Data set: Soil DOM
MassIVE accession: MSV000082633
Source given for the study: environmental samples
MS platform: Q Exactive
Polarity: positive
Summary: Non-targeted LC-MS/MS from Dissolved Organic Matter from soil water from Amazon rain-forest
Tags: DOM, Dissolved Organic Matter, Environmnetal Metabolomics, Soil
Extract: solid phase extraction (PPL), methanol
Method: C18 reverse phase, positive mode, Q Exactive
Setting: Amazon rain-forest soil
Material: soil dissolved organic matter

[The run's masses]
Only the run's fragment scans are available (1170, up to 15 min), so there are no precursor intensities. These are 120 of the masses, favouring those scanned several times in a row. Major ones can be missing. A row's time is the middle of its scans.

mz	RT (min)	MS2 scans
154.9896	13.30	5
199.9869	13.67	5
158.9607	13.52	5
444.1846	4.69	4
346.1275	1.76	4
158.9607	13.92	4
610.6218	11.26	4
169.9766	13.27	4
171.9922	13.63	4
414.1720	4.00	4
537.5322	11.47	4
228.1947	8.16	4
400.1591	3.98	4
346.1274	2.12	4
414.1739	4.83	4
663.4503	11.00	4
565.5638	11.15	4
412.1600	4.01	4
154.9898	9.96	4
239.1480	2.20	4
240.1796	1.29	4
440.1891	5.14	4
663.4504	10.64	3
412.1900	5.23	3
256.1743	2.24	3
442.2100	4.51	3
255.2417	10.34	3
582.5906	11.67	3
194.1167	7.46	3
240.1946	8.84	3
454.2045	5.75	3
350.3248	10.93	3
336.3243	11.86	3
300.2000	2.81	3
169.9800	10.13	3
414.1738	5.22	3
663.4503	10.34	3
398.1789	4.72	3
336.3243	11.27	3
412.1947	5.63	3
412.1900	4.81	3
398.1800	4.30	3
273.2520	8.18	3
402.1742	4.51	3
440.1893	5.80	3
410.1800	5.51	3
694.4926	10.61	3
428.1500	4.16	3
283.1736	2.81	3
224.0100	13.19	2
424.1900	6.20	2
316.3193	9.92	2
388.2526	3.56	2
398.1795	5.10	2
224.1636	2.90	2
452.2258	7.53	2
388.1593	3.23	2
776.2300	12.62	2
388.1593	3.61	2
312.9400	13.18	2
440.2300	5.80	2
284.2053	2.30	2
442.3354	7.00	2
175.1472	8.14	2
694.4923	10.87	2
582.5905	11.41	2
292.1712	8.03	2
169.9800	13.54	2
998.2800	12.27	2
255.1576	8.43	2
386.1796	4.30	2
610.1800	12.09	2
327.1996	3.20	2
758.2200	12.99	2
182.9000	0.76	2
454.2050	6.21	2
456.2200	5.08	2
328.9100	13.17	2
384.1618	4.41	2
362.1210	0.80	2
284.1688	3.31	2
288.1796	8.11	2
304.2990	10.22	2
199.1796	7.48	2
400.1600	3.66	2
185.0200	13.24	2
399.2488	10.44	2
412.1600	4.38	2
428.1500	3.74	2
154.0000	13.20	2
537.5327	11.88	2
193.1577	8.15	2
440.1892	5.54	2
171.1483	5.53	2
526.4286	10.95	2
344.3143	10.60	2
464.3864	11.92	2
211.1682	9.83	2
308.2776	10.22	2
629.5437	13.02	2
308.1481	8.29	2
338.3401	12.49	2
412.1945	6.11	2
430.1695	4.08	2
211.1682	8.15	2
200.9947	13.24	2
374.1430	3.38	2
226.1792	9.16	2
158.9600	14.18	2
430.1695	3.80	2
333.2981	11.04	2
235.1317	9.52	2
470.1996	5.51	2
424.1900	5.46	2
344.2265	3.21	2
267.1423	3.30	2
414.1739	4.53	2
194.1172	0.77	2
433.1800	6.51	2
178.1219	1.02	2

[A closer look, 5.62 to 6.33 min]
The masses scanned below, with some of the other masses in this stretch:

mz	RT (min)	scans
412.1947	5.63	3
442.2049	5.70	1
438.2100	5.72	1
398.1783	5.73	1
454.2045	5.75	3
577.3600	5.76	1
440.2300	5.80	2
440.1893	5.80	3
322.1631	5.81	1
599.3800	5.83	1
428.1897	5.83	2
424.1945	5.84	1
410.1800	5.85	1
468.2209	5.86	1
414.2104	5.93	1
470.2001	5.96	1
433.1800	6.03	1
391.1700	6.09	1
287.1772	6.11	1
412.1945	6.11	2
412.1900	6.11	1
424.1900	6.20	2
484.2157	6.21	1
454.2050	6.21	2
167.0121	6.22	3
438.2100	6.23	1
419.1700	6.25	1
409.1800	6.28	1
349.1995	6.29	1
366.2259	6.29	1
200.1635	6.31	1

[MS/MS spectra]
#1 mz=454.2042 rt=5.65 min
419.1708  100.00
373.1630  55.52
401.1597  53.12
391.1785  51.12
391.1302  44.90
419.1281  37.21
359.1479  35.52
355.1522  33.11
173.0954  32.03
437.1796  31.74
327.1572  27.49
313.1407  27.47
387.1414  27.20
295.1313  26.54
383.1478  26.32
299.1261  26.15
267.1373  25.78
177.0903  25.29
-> Ion C22H32NO9+, likely [M+NH4]+ of C22H28O9; structure open. Estimated probability 0.92. Likely class: Prenol lipids.
Peak formulas, by exact mass:
437.1796 = C22H29O9+ (loss of NH3)
387.1414 = C21H23O7+
383.1478 = C22H23O6+
373.1630 = C21H25O6+
359.1479 = C20H23O6+
355.1522 = C21H23O5+
327.1572 = C20H23O4+
295.1313 = C19H19O3+
177.0903 = C11H13O2+
173.0954 = C12H13O+

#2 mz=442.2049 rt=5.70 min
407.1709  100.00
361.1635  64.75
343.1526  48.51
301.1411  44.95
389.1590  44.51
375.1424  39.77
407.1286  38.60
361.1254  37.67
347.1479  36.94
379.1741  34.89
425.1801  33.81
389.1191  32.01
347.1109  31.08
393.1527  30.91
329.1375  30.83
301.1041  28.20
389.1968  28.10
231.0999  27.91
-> Ion C21H32NO9+, likely [M+NH4]+ of C21H28O9; structure open. Estimated probability 0.94.
Peak formulas, by exact mass:
425.1801 = C21H29O9+ (loss of NH3)
393.1527 = C20H25O8+
389.1590 = C21H25O7+ (loss of 2 H2O + NH3)
379.1741 = C20H27O7+ (loss of CH5NO2)
375.1424 = C20H23O7+
361.1635 = C20H25O6+
361.1254 = C19H21O7+
347.1479 = C19H23O6+
347.1109 = C18H19O7+
343.1526 = C20H23O5+
329.1375 = C19H21O5+
301.1411 = C18H21O4+
231.0999 = C14H15O3+

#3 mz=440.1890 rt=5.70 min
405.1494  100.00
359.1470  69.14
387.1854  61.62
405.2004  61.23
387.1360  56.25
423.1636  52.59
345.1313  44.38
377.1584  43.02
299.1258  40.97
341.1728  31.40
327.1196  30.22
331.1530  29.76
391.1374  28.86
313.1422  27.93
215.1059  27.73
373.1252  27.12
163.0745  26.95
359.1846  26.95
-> Ion C21H30NO9+, likely [M+NH4]+ of C21H26O9; structure open. Estimated probability 0.92.
Peak formulas, by exact mass:
423.1636 = C21H27O9+ (loss of NH3)
391.1374 = C20H23O8+
377.1584 = C20H25O7+ (loss of CH5NO2)
373.1252 = C20H21O7+
359.1470 = C20H23O6+
345.1313 = C19H21O6+
331.1530 = C19H23O5+
313.1422 = C19H21O4+
299.1258 = C18H19O4+
215.1059 = C14H15O2+
163.0745 = C10H11O2+

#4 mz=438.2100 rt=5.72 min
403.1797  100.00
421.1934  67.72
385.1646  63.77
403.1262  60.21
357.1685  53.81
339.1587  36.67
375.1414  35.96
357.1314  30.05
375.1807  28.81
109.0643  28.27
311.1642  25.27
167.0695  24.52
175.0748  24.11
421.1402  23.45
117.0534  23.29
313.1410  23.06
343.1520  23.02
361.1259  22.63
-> Ion C22H32NO8+, likely [M+NH4]+ of C22H28O8; structure open.

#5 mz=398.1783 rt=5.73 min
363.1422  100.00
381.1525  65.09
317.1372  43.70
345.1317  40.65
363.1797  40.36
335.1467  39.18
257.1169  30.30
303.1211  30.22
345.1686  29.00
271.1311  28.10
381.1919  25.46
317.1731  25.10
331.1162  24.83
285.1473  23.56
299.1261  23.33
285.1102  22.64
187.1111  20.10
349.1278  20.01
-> Ion C19H28NO8+, likely [M+NH4]+ of C19H24O8; structure open. Estimated probability 0.94.
Peak formulas, by exact mass:
381.1525 = C19H25O8+ (loss of NH3)
363.1422 = C19H23O7+ (loss of H2O + NH3)
349.1278 = C18H21O7+
345.1317 = C19H21O6+ (loss of 2 H2O + NH3)
335.1467 = C18H23O6+ (loss of CH5NO2)
331.1162 = C18H19O6+
317.1372 = C18H21O5+
303.1211 = C17H19O5+
299.1261 = C18H19O4+
285.1473 = C18H21O3+
285.1102 = C17H17O4+
271.1311 = C17H19O3+
257.1169 = C16H17O3+
187.1111 = C13H15O+

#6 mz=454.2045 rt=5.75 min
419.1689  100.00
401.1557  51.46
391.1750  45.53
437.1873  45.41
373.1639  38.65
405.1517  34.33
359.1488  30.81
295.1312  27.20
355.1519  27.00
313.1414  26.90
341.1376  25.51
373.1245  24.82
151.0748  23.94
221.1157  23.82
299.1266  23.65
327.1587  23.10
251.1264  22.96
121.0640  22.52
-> Ion C22H32NO9+, likely [M+NH4]+ of C22H28O9; structure open. Estimated probability 0.95. Likely class: Prenol lipids.
Peak formulas, by exact mass:
419.1689 = C22H27O8+ (loss of H2O + NH3)
405.1517 = C21H25O8+
391.1750 = C21H27O7+ (loss of CH5NO2)
373.1639 = C21H25O6+
359.1488 = C20H23O6+
355.1519 = C21H23O5+
341.1376 = C20H21O5+
327.1587 = C20H23O4+
313.1414 = C19H21O4+
295.1312 = C19H19O3+
251.1264 = C14H19O4+
221.1157 = C13H17O3+
151.0748 = C9H11O2+
121.0640 = C8H9O+

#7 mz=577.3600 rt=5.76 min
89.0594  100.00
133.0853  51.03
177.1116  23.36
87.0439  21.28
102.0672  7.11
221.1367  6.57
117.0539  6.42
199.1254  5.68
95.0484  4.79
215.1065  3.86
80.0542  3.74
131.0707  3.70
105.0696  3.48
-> By mass alone: 133.0853 C6H13O3+, 117.0539 C5H9O3+, 89.0594 C4H9O2+, 87.0439 C4H7O2+. Often a marker: 133.0853 (polyethylene glycol unit), 89.0594 (polyethylene glycol unit); isomers are possible.

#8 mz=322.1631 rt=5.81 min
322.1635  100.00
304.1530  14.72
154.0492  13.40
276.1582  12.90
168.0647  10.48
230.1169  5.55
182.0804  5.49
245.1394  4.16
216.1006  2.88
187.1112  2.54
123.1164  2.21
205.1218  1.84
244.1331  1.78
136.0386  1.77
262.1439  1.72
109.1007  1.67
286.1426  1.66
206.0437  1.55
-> Ion C17H24NO5+, likely [M+H]+ of C17H23NO5; structure open. Estimated probability 0.98.
Peak formulas, by exact mass:
322.1635 = C17H24NO5+ precursor
304.1530 = C17H22NO4+ (loss of H2O)
286.1426 = C17H20NO3+ (loss of 2 H2O)
276.1582 = C16H22NO3+ (loss of CH2O2)
245.1394 = C15H19NO2+•
244.1331 = C15H18NO2+ (loss of C2H6O3)
230.1169 = C14H16NO2+ (loss of C3H8O3)
216.1006 = C13H14NO2+
206.0437 = C10H8NO4+
205.1218 = C13H17O2+
187.1112 = C13H15O+
182.0804 = C9H12NO3+
168.0647 = C8H10NO3+
154.0492 = C7H8NO3+
136.0386 = C7H6NO2+
123.1164 = C9H15+
109.1007 = C8H13+

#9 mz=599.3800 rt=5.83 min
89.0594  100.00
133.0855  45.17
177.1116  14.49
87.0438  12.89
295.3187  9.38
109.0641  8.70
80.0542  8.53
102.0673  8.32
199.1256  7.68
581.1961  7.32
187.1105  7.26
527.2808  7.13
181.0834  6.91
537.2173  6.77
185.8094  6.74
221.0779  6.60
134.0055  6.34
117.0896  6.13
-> By mass alone: 133.0855 C6H13O3+, 109.0641 C7H9O+, 89.0594 C4H9O2+, 87.0438 C4H7O2+. Often a marker: 133.0855 (polyethylene glycol unit), 89.0594 (polyethylene glycol unit); isomers are possible.

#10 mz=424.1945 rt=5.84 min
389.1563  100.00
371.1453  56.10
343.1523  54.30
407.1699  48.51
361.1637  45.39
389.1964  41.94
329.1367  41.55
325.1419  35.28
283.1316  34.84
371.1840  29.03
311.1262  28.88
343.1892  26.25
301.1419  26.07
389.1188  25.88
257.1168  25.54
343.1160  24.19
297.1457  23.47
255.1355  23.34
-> Ion C21H30NO8+, likely [M+NH4]+ of C21H26O8; structure open. Estimated probability 0.92.
Peak formulas, by exact mass:
407.1699 = C21H27O8+ (loss of NH3)
389.1563 = C21H25O7+ (loss of H2O + NH3)
361.1637 = C20H25O6+ (loss of CH5NO2)
343.1523 = C20H23O5+
343.1160 = C19H19O6+
329.1367 = C19H21O5+
325.1419 = C20H21O4+
311.1262 = C19H19O4+
301.1419 = C18H21O4+
283.1316 = C18H19O3+
257.1168 = C16H17O3+

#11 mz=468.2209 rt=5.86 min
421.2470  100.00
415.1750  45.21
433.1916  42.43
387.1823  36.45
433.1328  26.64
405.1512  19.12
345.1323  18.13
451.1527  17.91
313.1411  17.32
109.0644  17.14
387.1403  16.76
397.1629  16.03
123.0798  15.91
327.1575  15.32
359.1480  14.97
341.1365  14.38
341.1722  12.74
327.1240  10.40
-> Ion C23H34NO9+, likely [M+NH4]+ of C23H30O9; structure open. Some main peaks are unassigned, so the spectrum may be mixed.

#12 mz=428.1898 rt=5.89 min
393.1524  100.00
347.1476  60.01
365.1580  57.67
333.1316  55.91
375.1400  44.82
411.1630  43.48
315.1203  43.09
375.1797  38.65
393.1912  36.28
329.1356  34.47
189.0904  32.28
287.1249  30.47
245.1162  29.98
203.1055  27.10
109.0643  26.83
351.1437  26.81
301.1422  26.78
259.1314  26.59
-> Ion C20H30NO9+, likely [M+NH4]+ of C20H26O9; structure open. Estimated probability 0.94.
Peak formulas, by exact mass:
411.1630 = C20H27O9+ (loss of NH3)
393.1524 = C20H25O8+ (loss of H2O + NH3)
365.1580 = C19H25O7+ (loss of CH5NO2)
351.1437 = C18H23O7+ (loss of C2H7NO2)
347.1476 = C19H23O6+
333.1316 = C18H21O6+
329.1356 = C19H21O5+
315.1203 = C18H19O5+
301.1422 = C18H21O4+
259.1314 = C16H19O3+
245.1162 = C15H17O3+
203.1055 = C13H15O2+
189.0904 = C12H13O2+
109.0643 = C7H9O+

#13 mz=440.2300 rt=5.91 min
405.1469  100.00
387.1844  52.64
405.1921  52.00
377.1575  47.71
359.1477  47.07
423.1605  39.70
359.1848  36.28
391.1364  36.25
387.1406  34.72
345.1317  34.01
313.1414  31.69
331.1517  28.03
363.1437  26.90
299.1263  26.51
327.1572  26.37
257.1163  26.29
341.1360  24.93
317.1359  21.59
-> Neutral losses: H2O + NH3 to 405.1921.

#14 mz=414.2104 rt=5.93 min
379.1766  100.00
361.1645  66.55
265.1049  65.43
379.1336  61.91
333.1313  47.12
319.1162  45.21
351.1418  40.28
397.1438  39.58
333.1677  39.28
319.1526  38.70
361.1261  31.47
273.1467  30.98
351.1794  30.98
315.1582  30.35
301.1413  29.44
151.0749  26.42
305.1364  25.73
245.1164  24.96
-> Ion C20H32NO8+, likely [M+NH4]+ of C20H28O8; structure open. Estimated probability 0.94.
Peak formulas, by exact mass:
361.1645 = C20H25O6+ (loss of 2 H2O + NH3)
351.1794 = C19H27O6+ (loss of CH5NO2)
351.1418 = C18H23O7+
333.1677 = C19H25O5+
333.1313 = C18H21O6+
319.1526 = C18H23O5+
319.1162 = C17H19O6+
315.1582 = C19H23O4+
305.1364 = C17H21O5+
301.1413 = C18H21O4+
273.1467 = C17H21O3+
265.1049 = C14H17O5+
151.0749 = C9H11O2+

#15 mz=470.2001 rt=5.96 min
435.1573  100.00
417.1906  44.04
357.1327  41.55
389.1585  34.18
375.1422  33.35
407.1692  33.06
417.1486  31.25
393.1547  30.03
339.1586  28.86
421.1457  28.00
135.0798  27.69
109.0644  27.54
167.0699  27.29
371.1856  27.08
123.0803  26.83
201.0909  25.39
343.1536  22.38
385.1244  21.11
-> Tentative composition C22H32NO10+. Estimated probability 0.85.
Peak formulas, by exact mass:
407.1692 = C21H27O8+ (loss of CH5NO2)
389.1585 = C21H25O7+
375.1422 = C20H23O7+
357.1327 = C20H21O6+
343.1536 = C20H23O5+
339.1586 = C21H23O4+
201.0909 = C13H13O2+
167.0699 = C9H11O3+
135.0798 = C9H11O+
123.0803 = C8H11O+
109.0644 = C7H9O+

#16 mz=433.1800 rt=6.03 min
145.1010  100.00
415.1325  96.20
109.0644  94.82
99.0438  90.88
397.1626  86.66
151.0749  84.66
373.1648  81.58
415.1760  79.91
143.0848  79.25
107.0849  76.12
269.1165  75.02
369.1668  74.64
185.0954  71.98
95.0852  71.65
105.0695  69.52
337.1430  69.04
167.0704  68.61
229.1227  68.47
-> Tentative composition C21H30NaO8+. Another ion of the same compound would help confirm this. Estimated probability 0.55.
Peak formulas, by exact mass:
369.1668 = C20H26NaO5+ (loss of CH2O2 + H2O)
337.1430 = C21H21O4+
185.0954 = C13H13O+
167.0704 = C9H11O3+
151.0749 = C9H11O2+
145.1010 = C11H13+
143.0848 = C11H11+
109.0644 = C7H9O+
107.0849 = C8H11+
105.0695 = C8H9+
99.0438 = C5H7O2+
95.0852 = C7H11+

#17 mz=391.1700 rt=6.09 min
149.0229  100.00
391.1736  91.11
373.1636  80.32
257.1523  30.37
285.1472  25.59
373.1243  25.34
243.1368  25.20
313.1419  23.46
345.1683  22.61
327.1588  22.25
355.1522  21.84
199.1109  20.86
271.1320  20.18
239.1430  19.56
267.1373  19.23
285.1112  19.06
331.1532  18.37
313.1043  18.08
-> Not annotated.

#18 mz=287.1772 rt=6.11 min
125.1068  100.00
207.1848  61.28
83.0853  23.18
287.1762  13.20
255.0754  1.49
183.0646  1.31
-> Ranked ion formulas (unconfirmed): C14H27N2O2S+, score 0.74. If right, neutral C14H26N2O2S, [M+H]+. Under C14H27N2O2S+: fragments: 207.1848 C13H23N2+, 125.1068 C7H13N2+, 83.0853 C6H11+.

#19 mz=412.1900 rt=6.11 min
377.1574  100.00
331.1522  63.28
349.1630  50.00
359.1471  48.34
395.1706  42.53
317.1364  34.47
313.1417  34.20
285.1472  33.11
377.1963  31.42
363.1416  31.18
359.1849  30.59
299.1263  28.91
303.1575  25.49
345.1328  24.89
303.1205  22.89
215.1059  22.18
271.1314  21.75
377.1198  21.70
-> Likely metal adduct ion. Estimated probability 0.58.

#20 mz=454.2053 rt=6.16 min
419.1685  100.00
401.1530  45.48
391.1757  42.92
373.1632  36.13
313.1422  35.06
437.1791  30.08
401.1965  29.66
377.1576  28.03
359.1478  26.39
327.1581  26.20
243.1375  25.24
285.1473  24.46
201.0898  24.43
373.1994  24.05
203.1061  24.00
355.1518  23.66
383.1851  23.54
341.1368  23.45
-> Ion C22H32NO9+, likely [M+NH4]+ of C22H28O9; structure open. Estimated probability 0.95. Likely class: Prenol lipids.
Peak formulas, by exact mass:
437.1791 = C22H29O9+ (loss of NH3)
419.1685 = C22H27O8+ (loss of H2O + NH3)
377.1576 = C20H25O7+ (loss of C2H7NO2)
373.1632 = C21H25O6+
359.1478 = C20H23O6+
355.1518 = C21H23O5+
341.1368 = C20H21O5+
327.1581 = C20H23O4+
313.1422 = C19H21O4+
285.1473 = C18H21O3+
243.1375 = C16H19O2+
203.1061 = C13H15O2+
201.0898 = C13H13O2+

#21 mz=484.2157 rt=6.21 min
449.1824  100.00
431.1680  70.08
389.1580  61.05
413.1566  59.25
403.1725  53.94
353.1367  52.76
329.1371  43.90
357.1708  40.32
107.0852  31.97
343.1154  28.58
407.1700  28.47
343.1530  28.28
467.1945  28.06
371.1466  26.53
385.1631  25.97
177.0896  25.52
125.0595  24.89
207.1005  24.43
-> Tentative composition C23H34NO10+. Estimated probability 0.82.
Peak formulas, by exact mass:
431.1680 = C23H27O8+ (loss of 2 H2O + NH3)
413.1566 = C23H25O7+
407.1700 = C21H27O8+ (loss of C2H7NO2)
403.1725 = C22H27O7+
389.1580 = C21H25O7+
385.1631 = C22H25O6+
371.1466 = C21H23O6+
353.1367 = C21H21O5+
343.1530 = C20H23O5+
207.1005 = C12H15O3+
177.0896 = C11H13O2+
125.0595 = C7H9O2+
107.0852 = C8H11+

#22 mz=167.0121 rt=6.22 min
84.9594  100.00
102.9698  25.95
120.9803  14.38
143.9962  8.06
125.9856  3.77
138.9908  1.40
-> Likely inorganic or metal-containing ion. Estimated probability 0.80.

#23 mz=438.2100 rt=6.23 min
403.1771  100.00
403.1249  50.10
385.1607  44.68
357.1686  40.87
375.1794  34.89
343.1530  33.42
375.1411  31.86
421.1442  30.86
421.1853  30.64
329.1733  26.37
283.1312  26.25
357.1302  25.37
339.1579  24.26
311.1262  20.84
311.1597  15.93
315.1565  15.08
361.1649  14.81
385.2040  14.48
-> Ion C22H32NO8+, likely [M+NH4]+ of C22H28O8; structure open.

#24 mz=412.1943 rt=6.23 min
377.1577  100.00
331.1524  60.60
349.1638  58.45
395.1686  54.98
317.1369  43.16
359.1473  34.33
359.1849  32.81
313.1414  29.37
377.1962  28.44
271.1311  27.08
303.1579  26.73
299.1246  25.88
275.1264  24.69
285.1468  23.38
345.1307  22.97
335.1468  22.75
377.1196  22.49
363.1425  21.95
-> Ion C20H30NO8+, likely [M+NH4]+ of C20H26O8; structure open. A better scan would help confirm this. Estimated probability 0.92.
Peak formulas, by exact mass:
395.1686 = C20H27O8+ (loss of NH3)
377.1577 = C20H25O7+ (loss of H2O + NH3)
363.1425 = C19H23O7+
359.1473 = C20H23O6+ (loss of 2 H2O + NH3)
349.1638 = C19H25O6+ (loss of CH5NO2)
345.1307 = C19H21O6+
335.1468 = C18H23O6+ (loss of C2H7NO2)
331.1524 = C19H23O5+
317.1369 = C18H21O5+
313.1414 = C19H21O4+
303.1579 = C18H23O4+
285.1468 = C18H21O3+
275.1264 = C16H19O4+
271.1311 = C17H19O3+

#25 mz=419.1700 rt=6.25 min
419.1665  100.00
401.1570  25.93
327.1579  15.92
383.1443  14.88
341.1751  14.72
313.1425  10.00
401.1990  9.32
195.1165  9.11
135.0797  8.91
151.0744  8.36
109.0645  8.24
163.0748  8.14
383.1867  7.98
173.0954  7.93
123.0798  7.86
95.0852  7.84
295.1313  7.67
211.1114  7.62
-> By mass alone: 135.0797 C9H11O+, 123.0798 C8H11O+, 109.0645 C7H9O+, 95.0852 C7H11+.

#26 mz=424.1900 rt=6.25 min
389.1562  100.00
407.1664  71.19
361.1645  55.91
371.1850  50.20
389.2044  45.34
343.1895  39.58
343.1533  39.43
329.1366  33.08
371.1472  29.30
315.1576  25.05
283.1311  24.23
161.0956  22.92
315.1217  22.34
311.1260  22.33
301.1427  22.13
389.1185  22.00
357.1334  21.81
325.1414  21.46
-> Likely metal adduct ion. A better scan would help confirm this. Estimated probability 0.71.

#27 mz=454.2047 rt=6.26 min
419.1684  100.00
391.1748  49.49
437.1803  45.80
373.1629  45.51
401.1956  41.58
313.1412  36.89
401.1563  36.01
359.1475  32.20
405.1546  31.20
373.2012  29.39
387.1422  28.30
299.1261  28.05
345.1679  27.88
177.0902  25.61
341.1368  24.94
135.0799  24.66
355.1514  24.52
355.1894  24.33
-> Ion C22H32NO9+, likely [M+NH4]+ of C22H28O9; structure open. Estimated probability 0.93.
Peak formulas, by exact mass:
437.1803 = C22H29O9+ (loss of NH3)
419.1684 = C22H27O8+ (loss of H2O + NH3)
401.1563 = C22H25O7+ (loss of 2 H2O + NH3)
391.1748 = C21H27O7+ (loss of CH5NO2)
387.1422 = C21H23O7+
373.1629 = C21H25O6+
359.1475 = C20H23O6+
355.1514 = C21H23O5+
345.1679 = C20H25O5+
341.1368 = C20H21O5+
313.1412 = C19H21O4+
177.0902 = C11H13O2+
135.0799 = C9H11O+

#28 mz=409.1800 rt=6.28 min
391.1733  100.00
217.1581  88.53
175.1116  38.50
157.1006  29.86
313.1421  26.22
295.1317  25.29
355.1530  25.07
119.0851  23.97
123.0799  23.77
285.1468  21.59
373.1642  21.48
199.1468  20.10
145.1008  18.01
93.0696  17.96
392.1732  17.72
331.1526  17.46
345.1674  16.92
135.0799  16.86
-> By mass alone: 157.1006 C12H13+, 145.1008 C11H13+, 135.0799 C9H11O+, 123.0799 C8H11O+, 119.0851 C9H11+, 93.0696 C7H9+.

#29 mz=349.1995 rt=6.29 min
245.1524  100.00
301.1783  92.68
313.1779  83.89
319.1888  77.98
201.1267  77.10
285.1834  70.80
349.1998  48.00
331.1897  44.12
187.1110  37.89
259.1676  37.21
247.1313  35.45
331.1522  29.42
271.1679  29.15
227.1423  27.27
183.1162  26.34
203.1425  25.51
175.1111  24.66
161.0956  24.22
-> Composition C20H29O5+; not identified further. Estimated probability 0.99.
Peak formulas, by exact mass:
349.1998 = C20H29O5+ precursor
331.1897 = C20H27O4+ (loss of H2O)
319.1888 = C19H27O4+ (loss of CH2O)
313.1779 = C20H25O3+ (loss of 2 H2O)
301.1783 = C19H25O3+ (loss of CH4O2)
285.1834 = C19H25O2+ (loss of CH2O2 + H2O)
271.1679 = C18H23O2+ (loss of C2H6O3)
259.1676 = C17H23O2+ (loss of C3H6O3)
247.1313 = C15H19O3+
245.1524 = C16H21O2+
227.1423 = C16H19O+
203.1425 = C14H19O+
201.1267 = C14H17O+
187.1110 = C13H15O+
183.1162 = C14H15+
175.1111 = C12H15O+
161.0956 = C11H13O+

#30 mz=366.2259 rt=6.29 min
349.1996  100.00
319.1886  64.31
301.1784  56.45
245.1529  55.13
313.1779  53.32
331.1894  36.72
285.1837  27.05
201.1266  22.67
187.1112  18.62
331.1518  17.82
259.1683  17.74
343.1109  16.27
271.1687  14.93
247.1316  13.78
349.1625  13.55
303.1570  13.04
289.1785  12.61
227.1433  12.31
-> Ion C20H32NO5+, likely [M+NH4]+ of C20H28O5; structure open. Estimated probability 0.99.
Peak formulas, by exact mass:
349.1996 = C20H29O5+ (loss of NH3)
331.1894 = C20H27O4+ (loss of H2O + NH3)
319.1886 = C19H27O4+ (loss of CH5NO)
313.1779 = C20H25O3+ (loss of 2 H2O + NH3)
303.1570 = C18H23O4+
301.1784 = C19H25O3+
289.1785 = C18H25O3+ (loss of C2H7NO2)
285.1837 = C19H25O2+
271.1687 = C18H23O2+
259.1683 = C17H23O2+
247.1316 = C15H19O3+
245.1529 = C16H21O2+
201.1266 = C14H17O+
187.1112 = C13H15O+

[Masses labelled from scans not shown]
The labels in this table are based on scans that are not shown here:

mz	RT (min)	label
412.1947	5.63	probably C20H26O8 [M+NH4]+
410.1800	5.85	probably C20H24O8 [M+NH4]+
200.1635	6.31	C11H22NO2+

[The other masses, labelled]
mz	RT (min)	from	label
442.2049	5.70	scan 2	probably C21H28O9 [M+NH4]+
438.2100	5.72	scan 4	probably C22H28O8 [M+NH4]+
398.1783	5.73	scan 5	probably C19H24O8 [M+NH4]+
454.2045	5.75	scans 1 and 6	probably C22H28O9 [M+NH4]+
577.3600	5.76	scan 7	unlabelled
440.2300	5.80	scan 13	unlabelled
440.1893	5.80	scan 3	probably C21H26O9 [M+NH4]+
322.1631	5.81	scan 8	probably C17H23NO5 [M+H]+
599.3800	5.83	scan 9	unlabelled
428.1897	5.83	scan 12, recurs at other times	probably C20H26O9 [M+NH4]+ (perhaps background, or a peak's tail)
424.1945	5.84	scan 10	probably C21H26O8 [M+NH4]+
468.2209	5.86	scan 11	probably C23H30O9 [M+NH4]+ (the spectrum may be mixed)
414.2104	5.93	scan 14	probably C20H28O8 [M+NH4]+
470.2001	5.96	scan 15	tentatively C22H32NO10+
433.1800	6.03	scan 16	tentatively C21H30NaO8+
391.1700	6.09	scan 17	unlabelled
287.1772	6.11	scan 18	unlabelled
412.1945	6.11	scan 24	probably C20H26O8 [M+NH4]+
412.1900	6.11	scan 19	probably a metal adduct ion
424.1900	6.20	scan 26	probably a metal adduct ion
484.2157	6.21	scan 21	tentatively C23H34NO10+
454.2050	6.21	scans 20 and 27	probably C22H28O9 [M+NH4]+
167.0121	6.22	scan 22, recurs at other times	probably an inorganic or metal-containing ion (perhaps background, or a peak's tail)
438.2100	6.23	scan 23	probably C22H28O8 [M+NH4]+
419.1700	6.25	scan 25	unlabelled
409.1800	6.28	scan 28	unlabelled
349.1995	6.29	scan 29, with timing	probably [M+H]+ of the molecule that gives 366.2259 (C20H28O5)
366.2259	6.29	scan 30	probably C20H28O5 [M+NH4]+

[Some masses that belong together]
- At 6.29 min, 2 masses probably come from one molecule, C20H28O5: 366.2259 [M+NH4]+ and 349.1995 [M+H]+.